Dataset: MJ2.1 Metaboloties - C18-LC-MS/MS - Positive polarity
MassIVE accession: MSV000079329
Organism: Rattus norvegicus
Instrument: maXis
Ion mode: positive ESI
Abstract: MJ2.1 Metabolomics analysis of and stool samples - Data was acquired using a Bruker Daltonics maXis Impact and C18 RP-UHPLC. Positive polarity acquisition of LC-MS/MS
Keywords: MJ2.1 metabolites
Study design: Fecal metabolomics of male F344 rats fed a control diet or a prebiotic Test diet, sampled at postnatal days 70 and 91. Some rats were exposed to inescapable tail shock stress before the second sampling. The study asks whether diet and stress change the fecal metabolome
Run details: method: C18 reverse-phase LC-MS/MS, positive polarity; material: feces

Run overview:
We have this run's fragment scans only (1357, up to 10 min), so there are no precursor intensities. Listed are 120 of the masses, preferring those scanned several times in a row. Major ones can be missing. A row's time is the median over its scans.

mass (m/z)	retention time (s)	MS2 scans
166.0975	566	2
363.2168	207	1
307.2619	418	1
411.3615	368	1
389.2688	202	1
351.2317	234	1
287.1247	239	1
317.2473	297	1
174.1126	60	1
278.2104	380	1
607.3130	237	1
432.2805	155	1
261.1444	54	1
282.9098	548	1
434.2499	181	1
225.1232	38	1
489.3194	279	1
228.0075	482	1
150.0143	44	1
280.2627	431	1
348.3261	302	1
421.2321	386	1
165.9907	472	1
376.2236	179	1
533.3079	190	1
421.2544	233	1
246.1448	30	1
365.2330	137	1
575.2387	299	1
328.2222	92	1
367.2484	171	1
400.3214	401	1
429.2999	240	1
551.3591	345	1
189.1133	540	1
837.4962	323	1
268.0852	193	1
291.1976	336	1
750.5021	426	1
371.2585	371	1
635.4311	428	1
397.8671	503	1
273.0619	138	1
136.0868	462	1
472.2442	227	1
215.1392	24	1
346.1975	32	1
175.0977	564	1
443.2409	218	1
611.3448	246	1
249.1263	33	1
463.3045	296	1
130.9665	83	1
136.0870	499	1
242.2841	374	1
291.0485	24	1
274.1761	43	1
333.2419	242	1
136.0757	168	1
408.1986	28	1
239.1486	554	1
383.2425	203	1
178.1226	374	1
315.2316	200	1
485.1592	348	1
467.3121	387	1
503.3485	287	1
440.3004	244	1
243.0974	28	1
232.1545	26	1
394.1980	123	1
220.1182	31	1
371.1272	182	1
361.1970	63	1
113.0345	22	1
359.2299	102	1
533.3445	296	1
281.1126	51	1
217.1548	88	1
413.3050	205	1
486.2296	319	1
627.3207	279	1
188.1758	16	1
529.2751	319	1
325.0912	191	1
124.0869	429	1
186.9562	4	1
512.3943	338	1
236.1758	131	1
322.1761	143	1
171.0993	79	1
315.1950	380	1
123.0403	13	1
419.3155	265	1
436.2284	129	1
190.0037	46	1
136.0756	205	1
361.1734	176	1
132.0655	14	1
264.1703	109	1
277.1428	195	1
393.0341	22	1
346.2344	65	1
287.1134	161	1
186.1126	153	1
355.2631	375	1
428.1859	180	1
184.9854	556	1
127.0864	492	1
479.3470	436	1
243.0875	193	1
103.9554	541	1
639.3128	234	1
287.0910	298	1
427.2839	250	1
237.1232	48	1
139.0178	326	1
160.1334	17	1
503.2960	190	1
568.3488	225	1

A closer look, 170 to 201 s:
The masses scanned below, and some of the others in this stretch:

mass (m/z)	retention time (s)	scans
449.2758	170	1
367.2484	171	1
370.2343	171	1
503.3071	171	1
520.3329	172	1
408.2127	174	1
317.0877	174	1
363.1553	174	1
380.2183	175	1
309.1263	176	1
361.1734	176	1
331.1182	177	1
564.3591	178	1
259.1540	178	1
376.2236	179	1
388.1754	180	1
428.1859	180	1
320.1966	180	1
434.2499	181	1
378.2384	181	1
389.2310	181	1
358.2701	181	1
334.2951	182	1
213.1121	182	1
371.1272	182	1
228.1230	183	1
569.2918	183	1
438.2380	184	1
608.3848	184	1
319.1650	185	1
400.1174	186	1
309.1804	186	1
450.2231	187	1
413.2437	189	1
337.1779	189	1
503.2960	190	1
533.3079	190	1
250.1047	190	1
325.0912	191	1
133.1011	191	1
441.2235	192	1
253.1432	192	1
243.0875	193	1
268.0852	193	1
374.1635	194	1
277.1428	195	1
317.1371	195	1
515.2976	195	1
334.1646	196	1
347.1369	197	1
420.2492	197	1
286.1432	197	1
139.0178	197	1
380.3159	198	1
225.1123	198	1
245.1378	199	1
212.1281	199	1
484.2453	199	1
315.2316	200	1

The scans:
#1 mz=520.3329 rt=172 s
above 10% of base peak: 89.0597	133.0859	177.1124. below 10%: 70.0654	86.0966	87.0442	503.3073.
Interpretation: Composition C22H50NO12+; not identified further. Likely class: Organooxygen compounds.
Assigned peaks: m/z 87.0442 C4H7O2+ | m/z 89.0597 C4H9O2+ | m/z 133.0859 C6H13O3+ | m/z 177.1124 C8H17O4+ | m/z 503.3073 C22H47O12+ (loss of NH3)

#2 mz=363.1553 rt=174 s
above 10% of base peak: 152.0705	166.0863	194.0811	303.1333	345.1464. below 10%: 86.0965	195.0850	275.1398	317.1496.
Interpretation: Tentative composition C18H23N2O6+.
Assigned peaks: m/z 86.0965 C5H12N+ | m/z 152.0705 C8H10NO2+ | m/z 166.0863 C9H12NO2+ | m/z 194.0811 C10H12NO3+ | m/z 275.1398 C15H19N2O3+ (loss of C3H4O3) | m/z 303.1333 C16H19N2O4+ (loss of C2H4O2) | m/z 317.1496 C17H21N2O4+ (loss of CH2O2)

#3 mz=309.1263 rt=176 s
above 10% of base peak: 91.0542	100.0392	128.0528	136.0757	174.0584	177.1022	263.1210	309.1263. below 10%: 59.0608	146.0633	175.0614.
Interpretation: Composition C15H21N2O3S+; not identified further. Likely class: Carboxylic acids and derivatives.
Assigned peaks: m/z 59.0608 C2H7N2+ | m/z 91.0542 C7H7+ | m/z 100.0392 C4H6NO2+ | m/z 128.0528 C6H10NS+ | m/z 136.0757 C8H10NO+ | m/z 146.0633 C6H12NOS+ | m/z 174.0584 C7H12NO2S+ | m/z 177.1022 C10H13N2O+ | m/z 263.1210 C14H19N2OS+ (loss of CH2O2) | m/z 309.1263 precursor

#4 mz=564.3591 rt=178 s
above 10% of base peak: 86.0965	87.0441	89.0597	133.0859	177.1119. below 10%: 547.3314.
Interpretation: Composition C24H54NO13+; not identified further.
Assigned peaks: m/z 87.0441 C4H7O2+ | m/z 89.0597 C4H9O2+ | m/z 133.0859 C6H13O3+ | m/z 177.1119 C8H17O4+ | m/z 547.3314 C24H51O13+ (loss of NH3)

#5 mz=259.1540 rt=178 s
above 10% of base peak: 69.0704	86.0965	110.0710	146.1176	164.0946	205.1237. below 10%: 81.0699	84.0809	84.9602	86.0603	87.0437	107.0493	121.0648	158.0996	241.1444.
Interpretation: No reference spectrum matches. No formula scored well. Losses from the precursor: 3 H2O to 205.1237. Fragments with one fitting formula: 110.0710 C5H8N3+, 87.0437 C4H7O2+, 86.0965 C5H12N+, 86.0603 C4H8NO+, 84.0809 C5H10N+, 81.0699 C6H9+, 69.0704 C5H9+.

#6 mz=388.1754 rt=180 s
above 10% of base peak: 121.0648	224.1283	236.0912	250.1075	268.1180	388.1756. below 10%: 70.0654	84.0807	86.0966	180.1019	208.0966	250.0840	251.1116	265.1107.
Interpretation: Composition C21H26NO6+; not identified further.
Assigned peaks: m/z 70.0654 C4H8N+ | m/z 84.0807 C5H10N+ | m/z 86.0966 C5H12N+ | m/z 121.0648 C8H9O+ | m/z 180.1019 C10H14NO2+ | m/z 208.0966 C11H14NO3+ | m/z 224.1283 C12H18NO3+ | m/z 236.0912 C12H14NO4+ | m/z 250.1075 C13H16NO4+ | m/z 268.1180 C13H18NO5+ | m/z 388.1756 precursor

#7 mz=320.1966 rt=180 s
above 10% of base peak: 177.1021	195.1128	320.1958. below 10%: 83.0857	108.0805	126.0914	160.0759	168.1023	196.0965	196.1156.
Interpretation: Tentative composition C17H26N3O3+. This ion alone may not settle the call.
Assigned peaks: m/z 83.0857 C6H11+ | m/z 108.0805 C7H10N+ | m/z 126.0914 C7H12NO+ | m/z 160.0759 C10H10NO+ | m/z 168.1023 C9H14NO2+ | m/z 177.1021 C10H13N2O+ | m/z 195.1128 C10H15N2O2+ | m/z 196.0965 C10H14NO3+ | m/z 320.1958 precursor

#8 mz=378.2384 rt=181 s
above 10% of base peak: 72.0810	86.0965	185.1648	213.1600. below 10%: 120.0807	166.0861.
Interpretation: C20H32N3O4+; most likely C20H31N3O4 as [M+H]+. No structure assigned.
Chance of each structure for C20H31N3O4 [M+H]+: Ile-Val-Phe, CCC(C)C(N)C(=O)NC(C(=O)NC(Cc1ccccc1)C(=O)O)C(C)C (44%) | Leu-Val-Phe, CC(C)CC(N)C(=O)NC(C(=O)NC(Cc1ccccc1)C(=O)O)C(C)C (4%) | Val-Ile-Phe, CCC(C)C(NC(=O)C(N)C(C)C)C(=O)NC(Cc1ccccc1)C(=O)O (3%) | something else (49%)
Assigned peaks: m/z 72.0810 C4H10N+ | m/z 86.0965 C5H12N+ | m/z 120.0807 C8H10N+ | m/z 166.0861 C9H12NO2+ | m/z 185.1648 C10H21N2O+ | m/z 213.1600 C11H21N2O2+

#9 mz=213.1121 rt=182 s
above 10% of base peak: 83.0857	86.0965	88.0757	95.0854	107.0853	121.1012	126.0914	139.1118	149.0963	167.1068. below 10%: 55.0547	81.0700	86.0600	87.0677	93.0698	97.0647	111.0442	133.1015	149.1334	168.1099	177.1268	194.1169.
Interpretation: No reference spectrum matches. No formula scored well. Losses from the precursor: CH2O2 to 167.1068, CH2O2 + H2O to 149.0963, C2H2O3 to 139.1118. Fragments with one fitting formula: 149.0963 C10H13O+, 139.1118 C9H15O+, 121.1012 C9H13+, 107.0853 C8H11+, 95.0854 C7H11+, 93.0698 C7H9+, 88.0757 C4H10NO+, 83.0857 C6H11+, 81.0700 C6H9+, 55.0547 C4H7+.

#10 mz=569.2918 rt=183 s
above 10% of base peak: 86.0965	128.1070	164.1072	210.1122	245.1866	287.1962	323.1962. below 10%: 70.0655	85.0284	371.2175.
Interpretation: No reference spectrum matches. No formula scored well. Losses from the precursor: C12H20O10 to 245.1866. Fragments with one fitting formula: 164.1072 C10H14NO+, 128.1070 C7H14NO+, 86.0965 C5H12N+, 85.0284 C4H5O2+.

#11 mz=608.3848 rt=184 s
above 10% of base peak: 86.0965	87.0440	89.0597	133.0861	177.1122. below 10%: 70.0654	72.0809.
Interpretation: Composition C26H58NO14+; not identified further. Likely class: Organooxygen compounds.
Assigned peaks: m/z 87.0440 C4H7O2+ | m/z 89.0597 C4H9O2+ | m/z 133.0861 C6H13O3+ | m/z 177.1122 C8H17O4+

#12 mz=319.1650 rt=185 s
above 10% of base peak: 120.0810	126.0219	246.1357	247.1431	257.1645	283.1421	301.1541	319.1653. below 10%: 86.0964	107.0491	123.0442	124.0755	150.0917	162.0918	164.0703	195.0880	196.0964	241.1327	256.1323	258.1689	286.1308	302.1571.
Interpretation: Tentative composition C17H23N2O4+.
Chance of each structure for C17H22N2O4 [M+H]+: CCc1c(Cc2[nH]c(C(=O)O)c(C)c2CC)[nH]c(C(=O)O)c1C (15%) | Cc1[nH]c(C(=O)O)c(C)c1CCCc1c(C)[nH]c(C(=O)O)c1C (4%) | something else (81%)
Assigned peaks: m/z 86.0964 C5H12N+ | m/z 107.0491 C7H7O+ | m/z 120.0810 C8H10N+ | m/z 123.0442 C7H7O2+ | m/z 124.0755 C7H10NO+ | m/z 150.0917 C9H12NO+ | m/z 162.0918 C10H12NO+ | m/z 164.0703 C9H10NO2+ | m/z 196.0964 C10H14NO3+ | m/z 241.1327 C15H17N2O+ (loss of C2H6O3) | m/z 246.1357 C14H18N2O2+• | m/z 247.1431 C14H19N2O2+ (loss of C3H4O2) | m/z 256.1323 C16H18NO2+ (loss of CH5NO2) | m/z 257.1645 C16H21N2O+ (loss of CH2O3) | m/z 301.1541 C17H21N2O3+ (loss of H2O) | m/z 319.1653 precursor

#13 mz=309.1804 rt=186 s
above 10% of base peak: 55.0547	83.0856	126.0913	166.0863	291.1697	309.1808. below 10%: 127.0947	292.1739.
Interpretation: Tentative composition C16H25N2O4+. This ion alone may not settle the call.
Assigned peaks: m/z 55.0547 C4H7+ | m/z 83.0856 C6H11+ | m/z 126.0913 C7H12NO+ | m/z 166.0863 C9H12NO2+ | m/z 291.1697 C16H23N2O3+ (loss of H2O) | m/z 309.1808 precursor

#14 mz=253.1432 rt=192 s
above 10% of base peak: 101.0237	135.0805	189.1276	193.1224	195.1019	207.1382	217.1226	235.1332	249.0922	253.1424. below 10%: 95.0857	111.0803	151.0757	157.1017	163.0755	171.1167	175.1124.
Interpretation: C14H21O4+; most likely C14H20O4 as [M+H]+. No structure assigned.
Chance of each structure for C14H20O4 [M+H]+: CC1CCC2CC(=O)OC3OC4(C)CCC1C23O4 (14%) | something else (86%)
Assigned peaks: m/z 95.0857 C7H11+ | m/z 101.0237 C4H5O3+ | m/z 111.0803 C7H11O+ | m/z 135.0805 C9H11O+ | m/z 151.0757 C9H11O2+ | m/z 157.1017 C12H13+ | m/z 163.0755 C10H11O2+ (loss of C4H10O2) | m/z 171.1167 C13H15+ | m/z 175.1124 C12H15O+ (loss of C2H6O3) | m/z 189.1276 C13H17O+ (loss of CH2O2 + H2O) | m/z 193.1224 C12H17O2+ (loss of C2H4O2) | m/z 195.1019 C11H15O3+ (loss of C3H6O) | m/z 207.1382 C13H19O2+ (loss of CH2O2) | m/z 217.1226 C14H17O2+ (loss of 2 H2O) | m/z 235.1332 C14H19O3+ (loss of H2O) | m/z 253.1424 precursor

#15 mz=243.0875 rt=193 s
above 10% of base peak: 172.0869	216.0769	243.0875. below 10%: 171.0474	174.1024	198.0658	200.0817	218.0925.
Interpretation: Best structure, with high confidence: lumichrome, Cc1cc2nc3[nH]c(=O)[nH]c(=O)c3nc2cc1C (C12H10N4O2, [M+H]+). Likely class: Pteridines and derivatives.
Chance of each structure for C12H10N4O2 [M+H]+: lumichrome, Cc1cc2nc3[nH]c(=O)[nH]c(=O)c3nc2cc1C (95%) | something else (5%)
Assigned peaks: m/z 172.0869 C10H10N3+ (loss of C2HNO2) | m/z 198.0658 C11H8N3O+ (loss of CH3NO) | m/z 200.0817 C11H10N3O+ (loss of HNCO) | m/z 216.0769 C11H10N3O2+ (loss of HCN) | m/z 243.0875 precursor

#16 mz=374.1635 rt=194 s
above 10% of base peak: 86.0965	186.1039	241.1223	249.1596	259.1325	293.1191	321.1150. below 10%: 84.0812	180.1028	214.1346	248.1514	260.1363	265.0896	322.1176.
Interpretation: C17H28NO6S+; most likely C17H24O6S as [M+NH4]+. No structure assigned.
Assigned peaks: m/z 180.1028 C10H14NO2+ | m/z 186.1039 C13H14O+• | m/z 241.1223 C16H17O2+ | m/z 259.1325 C16H19O3+ | m/z 265.0896 C14H17O3S+ | m/z 321.1150 C17H21O4S+ (loss of 2 H2O + NH3)

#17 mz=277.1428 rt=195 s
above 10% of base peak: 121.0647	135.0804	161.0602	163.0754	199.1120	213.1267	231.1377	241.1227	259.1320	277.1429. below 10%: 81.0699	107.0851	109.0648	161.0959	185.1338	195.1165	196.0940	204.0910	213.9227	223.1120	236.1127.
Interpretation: Composition C16H21O4+; not identified further.
Assigned peaks: m/z 81.0699 C6H9+ | m/z 107.0851 C8H11+ | m/z 109.0648 C7H9O+ | m/z 121.0647 C8H9O+ | m/z 135.0804 C9H11O+ | m/z 161.0602 C10H9O2+ | m/z 161.0959 C11H13O+ | m/z 163.0754 C10H11O2+ | m/z 195.1165 C15H15+ | m/z 199.1120 C14H15O+ (loss of C2H6O3) | m/z 213.1267 C15H17O+ (loss of CH2O2 + H2O) | m/z 223.1120 C16H15O+ (loss of 3 H2O) | m/z 231.1377 C15H19O2+ (loss of CH2O2) | m/z 241.1227 C16H17O2+ (loss of 2 H2O) | m/z 259.1320 C16H19O3+ (loss of H2O) | m/z 277.1429 precursor

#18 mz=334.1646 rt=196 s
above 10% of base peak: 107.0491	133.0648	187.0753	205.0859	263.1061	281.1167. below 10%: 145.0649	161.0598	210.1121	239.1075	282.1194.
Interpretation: C18H24NO5+; most likely C18H20O5 as [M+NH4]+. No structure assigned.
Assigned peaks: m/z 107.0491 C7H7O+ | m/z 133.0648 C9H9O+ | m/z 145.0649 C10H9O+ | m/z 161.0598 C10H9O2+ | m/z 187.0753 C12H11O2+ | m/z 205.0859 C12H13O3+ | m/z 210.1121 C11H16NO3+ | m/z 239.1075 C16H15O2+ | m/z 263.1061 C18H15O2+ | m/z 281.1167 C18H17O3+ (loss of 2 H2O + NH3)

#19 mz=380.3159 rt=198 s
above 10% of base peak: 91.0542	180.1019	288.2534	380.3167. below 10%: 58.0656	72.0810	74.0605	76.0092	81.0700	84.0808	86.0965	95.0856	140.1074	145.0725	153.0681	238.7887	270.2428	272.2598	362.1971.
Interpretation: Composition C23H42NO3+; not identified further.
Assigned peaks: m/z 58.0656 C3H8N+ | m/z 72.0810 C4H10N+ | m/z 74.0605 C3H8NO+ | m/z 81.0700 C6H9+ | m/z 84.0808 C5H10N+ | m/z 86.0965 C5H12N+ | m/z 91.0542 C7H7+ | m/z 95.0856 C7H11+ | m/z 140.1074 C8H14NO+ | m/z 180.1019 C10H14NO2+ | m/z 270.2428 C16H32NO2+ | m/z 272.2598 C16H34NO2+ | m/z 288.2534 C16H34NO3+ (loss of C7H8) | m/z 380.3167 precursor

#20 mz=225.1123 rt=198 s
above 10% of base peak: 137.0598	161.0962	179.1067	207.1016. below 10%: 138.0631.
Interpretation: C12H17O4+; most likely C12H16O4 as [M+H]+. No structure assigned.
Assigned peaks: m/z 137.0598 C8H9O2+ (loss of C4H8O2) | m/z 161.0962 C11H13O+ (loss of CH2O2 + H2O) | m/z 179.1067 C11H15O2+ (loss of CH2O2) | m/z 207.1016 C12H15O3+ (loss of H2O)

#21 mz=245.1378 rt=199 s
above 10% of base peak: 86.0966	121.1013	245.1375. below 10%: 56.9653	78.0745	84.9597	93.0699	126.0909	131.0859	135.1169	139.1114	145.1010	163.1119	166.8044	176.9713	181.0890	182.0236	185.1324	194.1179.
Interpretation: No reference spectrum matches. No formula scored well. Fragments with one fitting formula: 135.1169 C10H15+, 131.0859 C10H11+, 121.1013 C9H13+, 86.0966 C5H12N+.

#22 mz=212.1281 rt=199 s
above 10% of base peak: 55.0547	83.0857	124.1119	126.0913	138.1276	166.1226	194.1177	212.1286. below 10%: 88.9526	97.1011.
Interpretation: Composition C11H18NO3+; not identified further.
Assigned peaks: m/z 55.0547 C4H7+ | m/z 83.0857 C6H11+ | m/z 97.1011 C7H13+ | m/z 124.1119 C8H14N+ (loss of C3H4O3) | m/z 126.0913 C7H12NO+ (loss of C4H6O2) | m/z 138.1276 C9H16N+ (loss of C2H2O3) | m/z 166.1226 C10H16NO+ (loss of CH2O2) | m/z 194.1177 C11H16NO2+ (loss of H2O) | m/z 212.1286 precursor

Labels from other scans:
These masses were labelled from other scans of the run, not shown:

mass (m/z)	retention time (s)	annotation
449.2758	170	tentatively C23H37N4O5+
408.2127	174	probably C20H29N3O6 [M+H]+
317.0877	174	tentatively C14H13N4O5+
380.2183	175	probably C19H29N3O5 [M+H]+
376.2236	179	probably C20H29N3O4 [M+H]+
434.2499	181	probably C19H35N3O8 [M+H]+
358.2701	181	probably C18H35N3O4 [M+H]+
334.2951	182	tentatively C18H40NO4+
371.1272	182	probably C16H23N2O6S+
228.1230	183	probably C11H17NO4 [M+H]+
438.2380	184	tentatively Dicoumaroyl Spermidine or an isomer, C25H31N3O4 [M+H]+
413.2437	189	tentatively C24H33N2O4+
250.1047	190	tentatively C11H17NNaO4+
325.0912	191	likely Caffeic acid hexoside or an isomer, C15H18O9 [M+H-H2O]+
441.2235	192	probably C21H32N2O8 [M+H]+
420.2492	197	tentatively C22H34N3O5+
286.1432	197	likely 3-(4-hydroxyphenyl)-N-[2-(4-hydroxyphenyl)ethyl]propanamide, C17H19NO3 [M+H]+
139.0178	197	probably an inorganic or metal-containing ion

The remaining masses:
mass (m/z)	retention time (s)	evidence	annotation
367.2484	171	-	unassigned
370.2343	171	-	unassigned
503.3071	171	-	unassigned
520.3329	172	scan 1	C22H50NO12+
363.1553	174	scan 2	tentatively C18H23N2O6+
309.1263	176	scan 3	C15H21N2O3S+
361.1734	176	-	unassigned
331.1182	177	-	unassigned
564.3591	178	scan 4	C24H54NO13+
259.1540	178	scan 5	unassigned
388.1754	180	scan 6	C21H26NO6+
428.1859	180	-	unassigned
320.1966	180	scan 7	tentatively C17H26N3O3+
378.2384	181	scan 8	probably C20H31N3O4 [M+H]+
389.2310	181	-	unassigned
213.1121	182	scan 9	unassigned
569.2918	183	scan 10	unassigned
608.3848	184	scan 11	C26H58NO14+
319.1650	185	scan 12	tentatively C17H23N2O4+
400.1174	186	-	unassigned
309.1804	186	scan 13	tentatively C16H25N2O4+
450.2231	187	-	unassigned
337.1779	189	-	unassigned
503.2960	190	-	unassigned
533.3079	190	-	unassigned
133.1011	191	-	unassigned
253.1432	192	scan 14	probably C14H20O4 [M+H]+
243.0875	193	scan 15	lumichrome, C12H10N4O2 [M+H]+
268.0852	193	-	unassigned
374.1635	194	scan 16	probably C17H24O6S [M+NH4]+
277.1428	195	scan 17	C16H21O4+
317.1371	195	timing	probably [M+H]+ of the molecule that gives 334.1646 (C18H20O5)
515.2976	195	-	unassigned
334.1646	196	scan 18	probably C18H20O5 [M+NH4]+
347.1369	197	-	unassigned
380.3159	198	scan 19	C23H42NO3+
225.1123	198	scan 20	probably C12H16O4 [M+H]+
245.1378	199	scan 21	unassigned
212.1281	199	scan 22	C11H18NO3+
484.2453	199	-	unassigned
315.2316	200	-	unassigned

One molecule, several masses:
- At 196 s, 2 masses probably come from one molecule, C18H20O5: 334.1646 [M+NH4]+ and 317.1371 [M+H]+.